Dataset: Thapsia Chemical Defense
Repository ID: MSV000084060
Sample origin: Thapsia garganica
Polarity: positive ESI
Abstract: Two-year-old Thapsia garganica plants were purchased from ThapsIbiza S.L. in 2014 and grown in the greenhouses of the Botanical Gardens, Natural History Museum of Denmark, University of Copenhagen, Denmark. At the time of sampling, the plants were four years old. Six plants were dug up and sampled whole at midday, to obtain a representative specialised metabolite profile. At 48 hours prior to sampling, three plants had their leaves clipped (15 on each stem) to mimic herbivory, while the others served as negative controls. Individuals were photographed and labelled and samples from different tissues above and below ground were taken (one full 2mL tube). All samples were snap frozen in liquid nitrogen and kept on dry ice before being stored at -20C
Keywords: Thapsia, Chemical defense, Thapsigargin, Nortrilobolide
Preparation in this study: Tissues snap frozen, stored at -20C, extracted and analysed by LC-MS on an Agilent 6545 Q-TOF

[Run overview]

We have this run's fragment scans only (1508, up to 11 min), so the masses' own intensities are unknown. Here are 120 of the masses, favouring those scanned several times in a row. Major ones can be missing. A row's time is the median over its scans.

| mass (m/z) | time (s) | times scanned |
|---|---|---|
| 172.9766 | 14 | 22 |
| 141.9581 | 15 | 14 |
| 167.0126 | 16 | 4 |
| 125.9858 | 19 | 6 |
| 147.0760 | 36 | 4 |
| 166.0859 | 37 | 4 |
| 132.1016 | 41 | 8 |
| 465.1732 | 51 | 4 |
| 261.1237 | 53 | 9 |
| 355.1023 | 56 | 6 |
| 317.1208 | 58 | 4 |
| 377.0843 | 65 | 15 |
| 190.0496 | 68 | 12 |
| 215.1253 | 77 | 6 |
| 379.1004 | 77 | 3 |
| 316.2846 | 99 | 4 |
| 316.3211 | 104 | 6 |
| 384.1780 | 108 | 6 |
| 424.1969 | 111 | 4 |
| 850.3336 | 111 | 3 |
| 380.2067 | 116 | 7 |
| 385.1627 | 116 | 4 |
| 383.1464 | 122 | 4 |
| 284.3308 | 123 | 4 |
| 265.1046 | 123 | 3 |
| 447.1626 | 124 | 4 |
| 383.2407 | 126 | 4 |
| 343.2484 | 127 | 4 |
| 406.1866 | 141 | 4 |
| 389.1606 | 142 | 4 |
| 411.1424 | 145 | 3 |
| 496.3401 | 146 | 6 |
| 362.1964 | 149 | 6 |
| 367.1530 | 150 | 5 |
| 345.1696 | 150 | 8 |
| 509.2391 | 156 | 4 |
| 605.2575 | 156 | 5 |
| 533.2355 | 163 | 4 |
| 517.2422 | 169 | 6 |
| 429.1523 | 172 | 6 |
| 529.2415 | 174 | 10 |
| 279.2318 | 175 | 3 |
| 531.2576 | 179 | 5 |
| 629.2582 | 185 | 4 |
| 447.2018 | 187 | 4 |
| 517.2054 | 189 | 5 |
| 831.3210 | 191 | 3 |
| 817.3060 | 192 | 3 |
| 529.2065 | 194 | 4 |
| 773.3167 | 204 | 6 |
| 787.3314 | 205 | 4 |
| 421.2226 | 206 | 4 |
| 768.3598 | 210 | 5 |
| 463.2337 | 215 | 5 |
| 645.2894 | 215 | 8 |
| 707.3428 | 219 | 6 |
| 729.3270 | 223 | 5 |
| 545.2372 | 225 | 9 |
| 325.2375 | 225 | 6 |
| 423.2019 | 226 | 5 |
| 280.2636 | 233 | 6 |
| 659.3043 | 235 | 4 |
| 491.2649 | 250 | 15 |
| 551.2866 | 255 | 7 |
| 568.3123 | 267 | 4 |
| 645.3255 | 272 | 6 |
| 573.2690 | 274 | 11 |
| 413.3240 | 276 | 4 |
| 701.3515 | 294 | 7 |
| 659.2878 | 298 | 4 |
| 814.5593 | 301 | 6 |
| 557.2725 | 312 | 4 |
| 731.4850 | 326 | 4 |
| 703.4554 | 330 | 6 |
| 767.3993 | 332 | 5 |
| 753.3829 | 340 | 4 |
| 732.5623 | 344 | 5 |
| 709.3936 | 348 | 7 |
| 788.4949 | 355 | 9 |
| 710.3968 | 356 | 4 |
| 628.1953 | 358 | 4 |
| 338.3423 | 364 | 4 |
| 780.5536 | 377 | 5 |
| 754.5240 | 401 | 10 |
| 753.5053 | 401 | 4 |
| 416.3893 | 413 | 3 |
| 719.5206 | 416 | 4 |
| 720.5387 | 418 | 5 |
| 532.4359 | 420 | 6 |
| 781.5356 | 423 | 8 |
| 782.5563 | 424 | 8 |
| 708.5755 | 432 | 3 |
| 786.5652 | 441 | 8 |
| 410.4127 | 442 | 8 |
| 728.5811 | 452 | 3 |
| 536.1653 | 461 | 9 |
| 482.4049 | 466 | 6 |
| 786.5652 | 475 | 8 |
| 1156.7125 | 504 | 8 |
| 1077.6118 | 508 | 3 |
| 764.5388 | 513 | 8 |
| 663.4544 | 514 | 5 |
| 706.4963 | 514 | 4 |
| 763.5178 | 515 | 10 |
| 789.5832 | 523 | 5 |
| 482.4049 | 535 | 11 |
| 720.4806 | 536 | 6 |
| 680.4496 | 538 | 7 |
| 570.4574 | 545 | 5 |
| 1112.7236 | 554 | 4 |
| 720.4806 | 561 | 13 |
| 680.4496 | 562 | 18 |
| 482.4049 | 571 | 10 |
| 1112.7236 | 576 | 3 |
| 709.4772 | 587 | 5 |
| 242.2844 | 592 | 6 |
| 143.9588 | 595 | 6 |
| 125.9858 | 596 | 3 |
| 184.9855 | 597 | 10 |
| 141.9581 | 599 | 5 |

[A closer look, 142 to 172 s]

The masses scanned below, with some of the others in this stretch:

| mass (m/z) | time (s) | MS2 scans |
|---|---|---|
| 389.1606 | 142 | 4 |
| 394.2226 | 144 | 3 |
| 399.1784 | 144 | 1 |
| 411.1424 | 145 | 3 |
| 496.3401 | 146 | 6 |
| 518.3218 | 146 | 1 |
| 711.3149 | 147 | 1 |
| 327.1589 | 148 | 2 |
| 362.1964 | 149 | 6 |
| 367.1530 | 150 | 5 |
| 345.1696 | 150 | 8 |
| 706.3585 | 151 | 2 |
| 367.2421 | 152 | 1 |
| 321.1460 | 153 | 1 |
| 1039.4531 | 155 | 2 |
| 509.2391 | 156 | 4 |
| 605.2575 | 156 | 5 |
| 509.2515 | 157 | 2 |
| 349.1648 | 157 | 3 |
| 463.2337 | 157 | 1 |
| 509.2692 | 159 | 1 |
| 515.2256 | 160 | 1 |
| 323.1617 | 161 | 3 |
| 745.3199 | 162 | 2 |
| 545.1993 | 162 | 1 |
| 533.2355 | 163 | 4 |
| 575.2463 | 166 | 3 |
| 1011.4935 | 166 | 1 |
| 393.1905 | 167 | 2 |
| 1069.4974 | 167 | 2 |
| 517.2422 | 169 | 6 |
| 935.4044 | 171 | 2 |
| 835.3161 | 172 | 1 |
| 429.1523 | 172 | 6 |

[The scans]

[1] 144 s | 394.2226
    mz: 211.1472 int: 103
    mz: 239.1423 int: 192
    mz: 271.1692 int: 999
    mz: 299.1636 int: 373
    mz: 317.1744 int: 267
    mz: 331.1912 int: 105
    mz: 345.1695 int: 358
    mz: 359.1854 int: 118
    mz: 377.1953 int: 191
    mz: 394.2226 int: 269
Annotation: Likely formula C21H28O6 ([M+NH4]+, ion C21H32NO6+).
Assigned peaks:
  211.1472: C16H19+
  271.1692: C18H23O2+
  299.1636: C19H23O3+
  317.1744: C19H25O4+ (loss of C2H7NO2)
  331.1912: C20H27O4+ (loss of CH5NO2)
  345.1695: C20H25O5+
  359.1854: C21H27O5+ (loss of H2O + NH3)
  377.1953: C21H29O6+ (loss of NH3)
  394.2226: C21H32NO6+ (precursor)

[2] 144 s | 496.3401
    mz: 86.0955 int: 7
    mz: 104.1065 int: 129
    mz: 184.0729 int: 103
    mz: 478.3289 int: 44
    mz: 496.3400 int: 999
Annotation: Ion formula C24H51NO7P+; adduct and structure open. Class: Glycerophospholipids.
Assigned peaks:
  86.0955: C5H12N+
  104.1065: C5H14NO+
  184.0729: C5H15NO4P+
  478.3289: C24H49NO6P+ (loss of H2O)
  496.3400: C24H51NO7P+ (precursor)

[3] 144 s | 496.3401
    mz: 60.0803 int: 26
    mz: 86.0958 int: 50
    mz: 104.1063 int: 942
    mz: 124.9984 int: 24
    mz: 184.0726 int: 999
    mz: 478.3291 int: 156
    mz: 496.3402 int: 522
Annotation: Fragments are those of a lysophosphatidylcholine. Mass fits LPC 16:0, C24H50NO7P, as [M+H]+.
Assigned peaks:
  86.0958: C5H12N+
  104.1063: C5H14NO+
  184.0726: C5H15NO4P+
  478.3291: C24H49NO6P+ (loss of H2O)
  496.3402: C24H51NO7P+ (precursor)

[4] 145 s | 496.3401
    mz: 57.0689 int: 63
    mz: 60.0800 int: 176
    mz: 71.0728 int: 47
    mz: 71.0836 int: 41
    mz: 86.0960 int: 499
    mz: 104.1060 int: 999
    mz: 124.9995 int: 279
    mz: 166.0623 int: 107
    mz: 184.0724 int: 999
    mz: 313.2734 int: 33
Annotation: lysophosphatidylcholine; LPC 16:0; C24H50NO7P; [M+H]+. Branching and the place of the chain on the backbone are not determined.
Assigned peaks:
  57.0689: C4H9+
  60.0800: C3H10N+
  86.0960: C5H12N+
  104.1060: C5H14NO+
  124.9995: C2H6O4P+
  166.0623: C5H13NO3P+
  184.0724: C5H15NO4P+

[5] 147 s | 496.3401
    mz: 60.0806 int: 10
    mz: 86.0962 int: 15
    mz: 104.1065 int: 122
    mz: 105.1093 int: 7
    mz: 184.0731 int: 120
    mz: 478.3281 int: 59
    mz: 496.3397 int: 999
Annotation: Fragments are those of a lysophosphatidylcholine. Mass fits LPC 16:0, C24H50NO7P, as [M+H]+.
Assigned peaks:
  60.0806: C3H10N+
  86.0962: C5H12N+
  104.1065: C5H14NO+
  184.0731: C5H15NO4P+
  478.3281: C24H49NO6P+ (loss of H2O)
  496.3397: C24H51NO7P+ (precursor)

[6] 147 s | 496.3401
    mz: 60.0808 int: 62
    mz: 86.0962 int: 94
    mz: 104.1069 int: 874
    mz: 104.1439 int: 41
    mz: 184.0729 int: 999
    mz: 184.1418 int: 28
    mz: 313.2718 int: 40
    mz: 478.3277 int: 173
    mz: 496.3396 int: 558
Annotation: Level 3: LPC 16:0 | C24H50NO7P | [M+H]+.
Assigned peaks:
  60.0808: C3H10N+
  86.0962: C5H12N+
  104.1069: C5H14NO+
  184.0729: C5H15NO4P+
  478.3277: C24H49NO6P+ (loss of H2O)
  496.3396: C24H51NO7P+ (precursor)

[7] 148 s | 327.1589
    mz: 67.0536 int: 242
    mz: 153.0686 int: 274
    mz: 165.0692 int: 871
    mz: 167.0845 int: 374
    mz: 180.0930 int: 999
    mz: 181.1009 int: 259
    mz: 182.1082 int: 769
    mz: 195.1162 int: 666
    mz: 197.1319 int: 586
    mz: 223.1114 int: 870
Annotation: Ion formula probably C20H23O4+. Another ion of the same compound would help confirm this.
Assigned peaks:
  67.0536: C5H7+
  153.0686: C12H9+
  165.0692: C13H9+
  167.0845: C13H11+
  180.0930: C14H12+•
  181.1009: C14H13+
  182.1082: C14H14+•
  195.1162: C15H15+
  197.1319: C15H17+
  223.1114: C16H15O+

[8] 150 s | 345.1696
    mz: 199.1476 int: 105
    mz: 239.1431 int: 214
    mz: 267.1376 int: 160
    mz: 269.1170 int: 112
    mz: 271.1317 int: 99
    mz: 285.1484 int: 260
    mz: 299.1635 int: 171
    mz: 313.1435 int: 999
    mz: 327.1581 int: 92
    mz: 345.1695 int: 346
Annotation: Ion formula probably C20H25O5+.
Assigned peaks:
  199.1476: C15H19+
  239.1431: C17H19O+
  267.1376: C18H19O2+ (loss of C2H6O3)
  269.1170: C17H17O3+ (loss of C3H8O2)
  271.1317: C17H19O3+ (loss of C3H6O2)
  285.1484: C18H21O3+ (loss of C2H4O2)
  299.1635: C19H23O3+ (loss of CH2O2)
  313.1435: C19H21O4+ (loss of CH4O)
  327.1581: C20H23O4+ (loss of H2O)
  345.1695: C20H25O5+ (precursor)

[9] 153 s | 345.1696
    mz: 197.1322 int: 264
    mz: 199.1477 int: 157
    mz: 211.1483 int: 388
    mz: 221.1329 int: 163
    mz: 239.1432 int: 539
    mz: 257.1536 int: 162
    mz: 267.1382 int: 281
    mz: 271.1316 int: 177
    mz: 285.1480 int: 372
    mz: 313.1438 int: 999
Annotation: Ion formula probably C20H25O5+.
Assigned peaks:
  197.1322: C15H17+
  199.1477: C15H19+
  211.1483: C16H19+
  221.1329: C17H17+
  239.1432: C17H19O+
  257.1536: C17H21O2+ (loss of C3H4O3)
  267.1382: C18H19O2+ (loss of C2H6O3)
  271.1316: C17H19O3+ (loss of C3H6O2)
  285.1480: C18H21O3+ (loss of C2H4O2)
  313.1438: C19H21O4+ (loss of CH4O)

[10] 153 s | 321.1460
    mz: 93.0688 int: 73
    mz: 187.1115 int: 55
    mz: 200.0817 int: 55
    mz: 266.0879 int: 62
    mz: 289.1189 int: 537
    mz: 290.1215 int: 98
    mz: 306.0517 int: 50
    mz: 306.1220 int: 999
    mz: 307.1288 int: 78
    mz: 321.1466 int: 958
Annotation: Likely formula C19H22O3 ([M+Na]+, ion C19H22NaO3+). Another ion of the same compound would help confirm this.
Assigned peaks:
  93.0688: C7H9+
  187.1115: C13H15O+
  289.1189: C18H18NaO2+ (loss of CH4O)
  306.1220: C18H19NaO3+•
  307.1288: C18H20NaO3+ (loss of CH2)
  321.1466: C19H22NaO3+ (precursor)

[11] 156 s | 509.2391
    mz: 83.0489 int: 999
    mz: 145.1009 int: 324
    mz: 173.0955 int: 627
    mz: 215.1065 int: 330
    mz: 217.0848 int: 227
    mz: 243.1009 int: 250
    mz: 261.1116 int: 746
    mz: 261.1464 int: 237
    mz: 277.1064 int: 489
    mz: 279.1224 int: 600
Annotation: Tentatively Nortrilobolide, CC=C(C)C(=O)OC1CC2C(=C1C)C1OC(=O)C(C)(O)C1(O)C(OC(=O)CCC)CC2(C)OC(C)=O (C26H36O10, [M+H]+).
Assigned peaks:
  83.0489: C5H7O+
  145.1009: C11H13+
  173.0955: C12H13O+
  215.1065: C14H15O2+
  217.0848: C13H13O3+
  243.1009: C15H15O3+
  261.1116: C15H17O4+
  261.1464: C16H21O3+
  277.1064: C15H17O5+
  279.1224: C15H19O5+
Candidates for C26H36O10 [M+H]+, with the chance of each:
  Nortrilobolide, CC=C(C)C(=O)OC1CC2C(=C1C)C1OC(=O)C(C)(O)C1(O)C(OC(=O)CCC)CC2(C)OC(C)=O 0.53
  other 0.47

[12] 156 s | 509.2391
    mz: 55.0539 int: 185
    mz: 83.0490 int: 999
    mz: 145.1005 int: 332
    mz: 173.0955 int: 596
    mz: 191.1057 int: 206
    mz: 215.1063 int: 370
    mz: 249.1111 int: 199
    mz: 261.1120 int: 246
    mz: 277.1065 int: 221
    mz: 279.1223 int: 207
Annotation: Tentatively Nortrilobolide, CC=C(C)C(=O)OC1CC2C(=C1C)C1OC(=O)C(C)(O)C1(O)C(OC(=O)CCC)CC2(C)OC(C)=O (C26H36O10, [M+H]+).
Assigned peaks:
  55.0539: C4H7+
  83.0490: C5H7O+
  145.1005: C11H13+
  173.0955: C12H13O+
  191.1057: C12H15O2+
  215.1063: C14H15O2+
  249.1111: C14H17O4+
  261.1120: C15H17O4+
  277.1065: C15H17O5+
  279.1223: C15H19O5+
Candidates for C26H36O10 [M+H]+, with the chance of each:
  Nortrilobolide, CC=C(C)C(=O)OC1CC2C(=C1C)C1OC(=O)C(C)(O)C1(O)C(OC(=O)CCC)CC2(C)OC(C)=O 0.54
  other 0.46

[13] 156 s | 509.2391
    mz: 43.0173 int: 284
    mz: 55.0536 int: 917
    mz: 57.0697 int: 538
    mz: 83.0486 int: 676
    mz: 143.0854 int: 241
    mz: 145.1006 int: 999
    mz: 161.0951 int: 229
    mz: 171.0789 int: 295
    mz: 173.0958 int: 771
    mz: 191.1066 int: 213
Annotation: Tentatively Nortrilobolide, CC=C(C)C(=O)OC1CC2C(=C1C)C1OC(=O)C(C)(O)C1(O)C(OC(=O)CCC)CC2(C)OC(C)=O (C26H36O10, [M+H]+).
Assigned peaks:
  43.0173: C2H3O+
  55.0536: C4H7+
  57.0697: C4H9+
  83.0486: C5H7O+
  143.0854: C11H11+
  145.1006: C11H13+
  161.0951: C11H13O+
  171.0789: C12H11O+
  173.0958: C12H13O+
  191.1066: C12H15O2+
Candidates for C26H36O10 [M+H]+, with the chance of each:
  Nortrilobolide, CC=C(C)C(=O)OC1CC2C(=C1C)C1OC(=O)C(C)(O)C1(O)C(OC(=O)CCC)CC2(C)OC(C)=O 0.60
  other 0.40

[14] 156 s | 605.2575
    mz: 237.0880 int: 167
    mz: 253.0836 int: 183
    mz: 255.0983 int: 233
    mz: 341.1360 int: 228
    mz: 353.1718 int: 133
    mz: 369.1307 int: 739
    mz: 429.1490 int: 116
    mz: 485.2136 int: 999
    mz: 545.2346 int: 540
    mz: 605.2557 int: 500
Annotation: Likely formula C29H42O12 ([M+Na]+, ion C29H42NaO12+).
Assigned peaks:
  237.0880: C14H14NaO2+
  255.0983: C14H16NaO3+
  369.1307: C19H22NaO6+
  429.1490: C21H26NaO8+
  545.2346: C27H38NaO10+ (loss of C2H4O2)
  605.2557: C29H42NaO12+ (precursor)

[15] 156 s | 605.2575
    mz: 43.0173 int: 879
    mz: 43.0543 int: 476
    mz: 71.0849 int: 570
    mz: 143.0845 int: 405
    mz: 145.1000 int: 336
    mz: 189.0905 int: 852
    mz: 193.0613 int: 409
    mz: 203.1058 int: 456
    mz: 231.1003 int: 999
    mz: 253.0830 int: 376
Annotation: Ion formula probably C31H41O12+. A better scan would help confirm this.
Assigned peaks:
  43.0173: C2H3O+
  43.0543: C3H7+
  71.0849: C5H11+
  143.0845: C11H11+
  145.1000: C11H13+
  189.0905: C12H13O2+
  203.1058: C13H15O2+
  231.1003: C14H15O3+

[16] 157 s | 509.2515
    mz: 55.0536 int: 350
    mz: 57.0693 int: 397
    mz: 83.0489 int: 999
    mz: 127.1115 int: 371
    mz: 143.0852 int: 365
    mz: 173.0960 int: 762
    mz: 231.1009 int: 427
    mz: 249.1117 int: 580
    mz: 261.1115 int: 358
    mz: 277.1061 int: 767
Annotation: Small ions: 143.0852 C11H11+, 57.0693 C4H9+, 55.0536 C4H7+. Candidate ion formulas, none certain: C30H37O7+ 0.20.

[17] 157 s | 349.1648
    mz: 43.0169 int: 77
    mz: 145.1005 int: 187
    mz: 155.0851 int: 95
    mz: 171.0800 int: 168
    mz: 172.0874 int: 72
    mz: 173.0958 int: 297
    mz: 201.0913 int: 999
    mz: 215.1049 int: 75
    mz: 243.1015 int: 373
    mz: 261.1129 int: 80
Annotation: Ion formula probably C19H25O6+.
Assigned peaks:
  43.0169: C2H3O+
  145.1005: C11H13+
  155.0851: C12H11+
  171.0800: C12H11O+
  173.0958: C12H13O+
  201.0913: C13H13O2+
  215.1049: C14H15O2+
  243.1015: C15H15O3+
  261.1129: C15H17O4+ (loss of C4H8O2)

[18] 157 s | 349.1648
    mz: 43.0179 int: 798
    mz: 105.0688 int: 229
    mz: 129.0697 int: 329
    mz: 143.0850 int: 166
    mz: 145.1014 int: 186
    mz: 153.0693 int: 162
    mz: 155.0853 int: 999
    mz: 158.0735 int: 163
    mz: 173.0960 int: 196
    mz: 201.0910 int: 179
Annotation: Ion formula C19H25O6+; adduct and structure open. A better scan would help confirm this.
Assigned peaks:
  43.0179: C2H3O+
  105.0688: C8H9+
  129.0697: C10H9+
  143.0850: C11H11+
  145.1014: C11H13+
  153.0693: C12H9+
  155.0853: C12H11+
  173.0960: C12H13O+
  201.0910: C13H13O2+

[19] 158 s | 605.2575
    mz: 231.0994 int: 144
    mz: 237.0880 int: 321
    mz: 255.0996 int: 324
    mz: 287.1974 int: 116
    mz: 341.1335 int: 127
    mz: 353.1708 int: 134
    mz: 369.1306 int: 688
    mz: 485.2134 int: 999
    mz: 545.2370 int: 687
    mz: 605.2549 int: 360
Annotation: Likely formula C29H42O12 ([M+Na]+, ion C29H42NaO12+).
Assigned peaks:
  237.0880: C14H14NaO2+
  287.1974: C17H28NaO2+
  341.1335: C18H22NaO5+
  353.1708: C20H26NaO4+
  369.1306: C19H22NaO6+
  605.2549: C29H42NaO12+ (precursor)

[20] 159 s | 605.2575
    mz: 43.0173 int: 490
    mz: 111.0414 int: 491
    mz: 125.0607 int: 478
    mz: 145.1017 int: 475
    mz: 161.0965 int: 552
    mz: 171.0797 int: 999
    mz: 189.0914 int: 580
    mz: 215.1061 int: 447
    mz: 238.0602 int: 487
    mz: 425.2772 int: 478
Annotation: Ion formula probably C31H41O12+.
Assigned peaks:
  43.0173: C2H3O+
  145.1017: C11H13+
  161.0965: C11H13O+
  171.0797: C12H11O+
  189.0914: C12H13O2+
  215.1061: C14H15O2+
Candidates for C31H40O12 [M+H]+, with the chance of each:
  C=C1C(C2(C)C(CC(=O)O)OCC3(C)OC(=O)CC32)C(O)C(OC(=O)C(O)C(C)C)C2(C)C(c3ccoc3)C(O)C3OC132 0.14
  C=C1C2C(OC(CC(=O)O)C2(C)C2CC(=O)OC2(C)CO)C(OC(=O)C(O)C(C)C)C2(C)C(c3ccoc3)C(O)C3OC132 0.05
  other 0.81

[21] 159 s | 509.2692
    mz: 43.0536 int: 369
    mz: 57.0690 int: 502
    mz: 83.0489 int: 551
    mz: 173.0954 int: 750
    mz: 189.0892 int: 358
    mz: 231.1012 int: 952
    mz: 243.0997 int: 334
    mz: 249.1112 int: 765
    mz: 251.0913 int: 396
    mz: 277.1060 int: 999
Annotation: Small ions: 57.0690 C4H9+, 43.0536 C3H7+.

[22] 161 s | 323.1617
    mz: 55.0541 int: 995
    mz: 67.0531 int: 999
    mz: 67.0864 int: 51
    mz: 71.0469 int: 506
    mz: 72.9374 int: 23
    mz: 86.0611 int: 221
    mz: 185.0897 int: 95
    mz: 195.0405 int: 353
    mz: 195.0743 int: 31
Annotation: Ion formula C19H24NaO3+; adduct and structure open. Another ion of the same compound would help confirm this.
Assigned peaks:
  55.0541: C4H7+
  67.0531: C5H7+
  195.0405: C11H8NaO2+

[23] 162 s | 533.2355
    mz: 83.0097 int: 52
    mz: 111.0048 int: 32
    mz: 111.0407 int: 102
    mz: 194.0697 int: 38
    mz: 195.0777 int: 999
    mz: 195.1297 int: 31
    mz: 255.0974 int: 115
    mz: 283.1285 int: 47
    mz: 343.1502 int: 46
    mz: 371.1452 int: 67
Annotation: Ion formula C26H38NaO10+; adduct and structure open. A better scan would help confirm this.
Assigned peaks:
  83.0097: C2H4NaO2+
  111.0407: C4H8NaO2+
  195.0777: C12H12NaO+
  255.0974: C14H16NaO3+
  283.1285: C16H20NaO3+
  343.1502: C18H24NaO5+
  371.1452: C19H24NaO6+

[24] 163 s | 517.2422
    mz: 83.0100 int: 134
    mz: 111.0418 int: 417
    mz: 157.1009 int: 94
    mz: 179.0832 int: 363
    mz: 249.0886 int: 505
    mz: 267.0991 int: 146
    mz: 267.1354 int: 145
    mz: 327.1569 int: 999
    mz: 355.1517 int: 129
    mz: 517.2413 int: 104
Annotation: Ion formula probably C28H37O9+. A better scan would help confirm this.

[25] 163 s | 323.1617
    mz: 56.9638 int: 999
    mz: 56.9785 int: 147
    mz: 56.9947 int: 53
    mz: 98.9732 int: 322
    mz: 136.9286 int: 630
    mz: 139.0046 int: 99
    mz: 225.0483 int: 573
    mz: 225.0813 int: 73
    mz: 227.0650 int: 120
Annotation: Ion formula probably C19H24NaO3+. A better scan would help confirm this. Some main peaks are unassigned, so the spectrum may be mixed.

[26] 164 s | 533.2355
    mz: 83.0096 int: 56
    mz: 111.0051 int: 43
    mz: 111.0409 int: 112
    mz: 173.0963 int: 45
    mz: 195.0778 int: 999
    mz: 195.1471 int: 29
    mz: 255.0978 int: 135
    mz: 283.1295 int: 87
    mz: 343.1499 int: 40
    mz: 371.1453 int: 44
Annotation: Ion formula C26H38NaO10+; adduct and structure open. A better scan would help confirm this.
Assigned peaks:
  83.0096: C2H4NaO2+
  111.0051: C3H4NaO3+
  111.0409: C4H8NaO2+
  173.0963: C12H13O+
  195.0778: C12H12NaO+
  255.0978: C14H16NaO3+
  283.1295: C16H20NaO3+
  343.1499: C18H24NaO5+
  371.1453: C19H24NaO6+

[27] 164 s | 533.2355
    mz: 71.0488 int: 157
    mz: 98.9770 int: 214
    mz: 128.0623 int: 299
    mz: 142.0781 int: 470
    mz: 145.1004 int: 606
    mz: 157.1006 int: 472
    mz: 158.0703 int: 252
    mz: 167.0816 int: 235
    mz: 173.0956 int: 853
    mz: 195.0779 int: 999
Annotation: Ion formula C26H38NaO10+; adduct and structure open. A better scan would help confirm this.
Assigned peaks:
  71.0488: C4H7O+
  128.0623: C10H8+•
  142.0781: C11H10+•
  145.1004: C11H13+
  157.1006: C12H13+
  158.0703: C9H11NaO+•
  173.0956: C12H13O+
  195.0779: C12H12NaO+

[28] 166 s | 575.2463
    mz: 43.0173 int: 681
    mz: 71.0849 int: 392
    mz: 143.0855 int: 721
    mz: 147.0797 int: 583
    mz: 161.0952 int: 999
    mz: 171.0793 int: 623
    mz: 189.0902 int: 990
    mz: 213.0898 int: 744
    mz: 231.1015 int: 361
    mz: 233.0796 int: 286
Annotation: Likely formula C28H40O11 ([M+Na]+, ion C28H40NaO11+). Another ion of the same compound would help confirm this.
Assigned peaks:
  43.0173: C2H3O+
  71.0849: C5H11+
  143.0855: C11H11+
  147.0797: C10H11O+
  161.0952: C11H13O+
  171.0793: C12H11O+
  189.0902: C12H13O2+
  213.0898: C14H13O2+
  231.1015: C14H15O3+
  233.0796: C13H13O4+

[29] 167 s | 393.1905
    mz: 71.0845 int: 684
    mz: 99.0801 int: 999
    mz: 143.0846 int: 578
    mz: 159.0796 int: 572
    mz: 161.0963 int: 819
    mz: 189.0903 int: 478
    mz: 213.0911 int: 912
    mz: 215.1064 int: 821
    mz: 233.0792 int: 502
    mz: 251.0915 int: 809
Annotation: Likely formula C21H28O7 ([M+H]+, ion C21H29O7+).
Assigned peaks:
  71.0845: C5H11+
  99.0801: C6H11O+
  143.0846: C11H11+
  159.0796: C11H11O+
  161.0963: C11H13O+
  189.0903: C12H13O2+
  213.0911: C14H13O2+
  215.1064: C14H15O2+
  233.0792: C13H13O4+
  251.0915: C13H15O5+

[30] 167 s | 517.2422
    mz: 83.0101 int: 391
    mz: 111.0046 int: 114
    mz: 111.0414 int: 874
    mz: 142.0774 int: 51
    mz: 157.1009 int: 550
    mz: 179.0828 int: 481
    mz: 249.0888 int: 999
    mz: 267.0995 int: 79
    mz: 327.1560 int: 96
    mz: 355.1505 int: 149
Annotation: Ion formula probably C28H37O9+. A better scan would help confirm this. Some main peaks are unassigned, so the spectrum may be mixed.

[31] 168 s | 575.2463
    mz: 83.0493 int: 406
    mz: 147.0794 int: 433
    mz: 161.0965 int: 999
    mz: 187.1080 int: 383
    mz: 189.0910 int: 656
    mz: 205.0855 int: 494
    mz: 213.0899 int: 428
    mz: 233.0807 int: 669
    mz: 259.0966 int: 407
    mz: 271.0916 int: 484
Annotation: Likely formula C28H40O11 ([M+Na]+, ion C28H40NaO11+). Another ion of the same compound would help confirm this.
Assigned peaks:
  83.0493: C5H7O+
  147.0794: C10H11O+
  161.0965: C11H13O+
  187.1080: C11H16NaO+
  189.0910: C12H13O2+
  205.0855: C12H13O3+
  213.0899: C14H13O2+
  233.0807: C13H13O4+
  259.0966: C15H15O4+
  271.0916: C14H16NaO4+

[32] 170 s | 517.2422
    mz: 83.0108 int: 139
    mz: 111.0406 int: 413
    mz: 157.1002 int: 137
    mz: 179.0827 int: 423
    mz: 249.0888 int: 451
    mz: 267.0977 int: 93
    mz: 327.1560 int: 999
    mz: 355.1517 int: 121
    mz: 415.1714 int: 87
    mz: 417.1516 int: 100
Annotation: Ion formula probably C28H37O9+. A better scan would help confirm this.
Assigned peaks:
  157.1002: C12H13+
  249.0888: C17H13O2+
  327.1560: C20H23O4+
  355.1517: C21H23O5+
  415.1714: C23H27O7+
  417.1516: C22H25O8+

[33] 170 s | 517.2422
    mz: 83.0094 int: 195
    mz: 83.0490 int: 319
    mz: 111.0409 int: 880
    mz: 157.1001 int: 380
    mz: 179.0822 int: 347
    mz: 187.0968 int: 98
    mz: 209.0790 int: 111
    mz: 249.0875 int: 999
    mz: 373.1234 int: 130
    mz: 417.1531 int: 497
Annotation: Ion formula probably C28H37O9+. A better scan would help confirm this. Some main peaks are unassigned, so the spectrum may be mixed.

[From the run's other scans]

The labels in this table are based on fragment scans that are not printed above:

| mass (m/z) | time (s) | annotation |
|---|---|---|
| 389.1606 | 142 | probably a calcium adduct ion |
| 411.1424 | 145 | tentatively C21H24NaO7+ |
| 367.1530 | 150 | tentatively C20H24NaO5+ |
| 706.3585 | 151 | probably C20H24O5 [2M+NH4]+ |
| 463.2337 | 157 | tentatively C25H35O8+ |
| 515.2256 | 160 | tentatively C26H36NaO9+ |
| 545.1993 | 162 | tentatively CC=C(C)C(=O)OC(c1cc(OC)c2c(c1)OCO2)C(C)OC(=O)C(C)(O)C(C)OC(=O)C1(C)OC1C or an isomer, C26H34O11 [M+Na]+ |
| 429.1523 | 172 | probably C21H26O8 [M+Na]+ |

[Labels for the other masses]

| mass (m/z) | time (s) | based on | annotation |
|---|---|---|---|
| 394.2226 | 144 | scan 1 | probably C21H28O6 [M+NH4]+ |
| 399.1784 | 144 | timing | probably [M+Na]+ of the molecule that gives 394.2226 (C21H28O6) |
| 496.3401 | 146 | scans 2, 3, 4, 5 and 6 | LPC 16:0, C24H50NO7P [M+H]+ |
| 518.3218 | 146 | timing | probably [M+Na]+ of the molecule that gives 496.3401 (LPC 16:0) |
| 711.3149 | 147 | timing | probably [2M+Na]+ of the molecule that gives 706.3585 (C20H24O5) |
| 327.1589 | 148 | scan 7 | tentatively C20H23O4+ |
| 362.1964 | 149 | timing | probably [M+NH4]+ of the molecule that gives 706.3585 (C20H24O5) |
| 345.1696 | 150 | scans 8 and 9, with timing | probably [M+H]+ of the molecule that gives 706.3585 (C20H24O5) |
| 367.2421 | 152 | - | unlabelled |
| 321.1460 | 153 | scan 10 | probably C19H22O3 [M+Na]+ |
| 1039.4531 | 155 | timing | probably [2M+Na]+ of the molecule that gives 509.2391 (tentatively Nortrilobolide) |
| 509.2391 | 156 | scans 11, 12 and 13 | tentatively Nortrilobolide, C26H36O10 [M+H]+ |
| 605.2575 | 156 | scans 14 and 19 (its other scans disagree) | probably C29H42O12 [M+Na]+ |
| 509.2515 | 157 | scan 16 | unlabelled |
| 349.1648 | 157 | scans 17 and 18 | tentatively C19H25O6+ |
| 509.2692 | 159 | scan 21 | unlabelled |
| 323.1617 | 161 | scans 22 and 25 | probably C19H24NaO3+ |
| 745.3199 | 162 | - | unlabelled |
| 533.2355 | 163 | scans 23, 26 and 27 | probably C26H38NaO10+ |
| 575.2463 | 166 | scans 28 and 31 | probably C28H40O11 [M+Na]+ |
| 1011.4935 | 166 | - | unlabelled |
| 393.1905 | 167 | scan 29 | probably C21H28O7 [M+H]+ |
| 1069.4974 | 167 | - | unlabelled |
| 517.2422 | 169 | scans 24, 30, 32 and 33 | tentatively C28H37O9+ |
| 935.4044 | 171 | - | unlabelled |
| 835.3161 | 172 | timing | probably [2M+Na]+ of the molecule that gives 429.1523 (C21H26O8) |

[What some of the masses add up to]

- At 144 s, 2 masses probably come from one molecule, C21H28O6: 394.2226 [M+NH4]+ and 399.1784 [M+Na]+.
- At 146 s, 2 masses probably come from one molecule, LPC 16:0 (C24H50NO7P): 496.3401 [M+H]+ and 518.3218 [M+Na]+.
- At 151 s, 4 masses probably come from one molecule, C20H24O5: 706.3585 [2M+NH4]+, 345.1696 [M+H]+, 362.1964 [M+NH4]+ and 711.3149 [2M+Na]+.
- At 156 s, 2 masses probably come from one molecule, tentatively Nortrilobolide (C26H36O10): 509.2391 [M+H]+ and 1039.4531 [2M+Na]+.
- At 172 s, 2 masses probably come from one molecule, C21H26O8: 429.1523 [M+Na]+ and 835.3161 [2M+Na]+.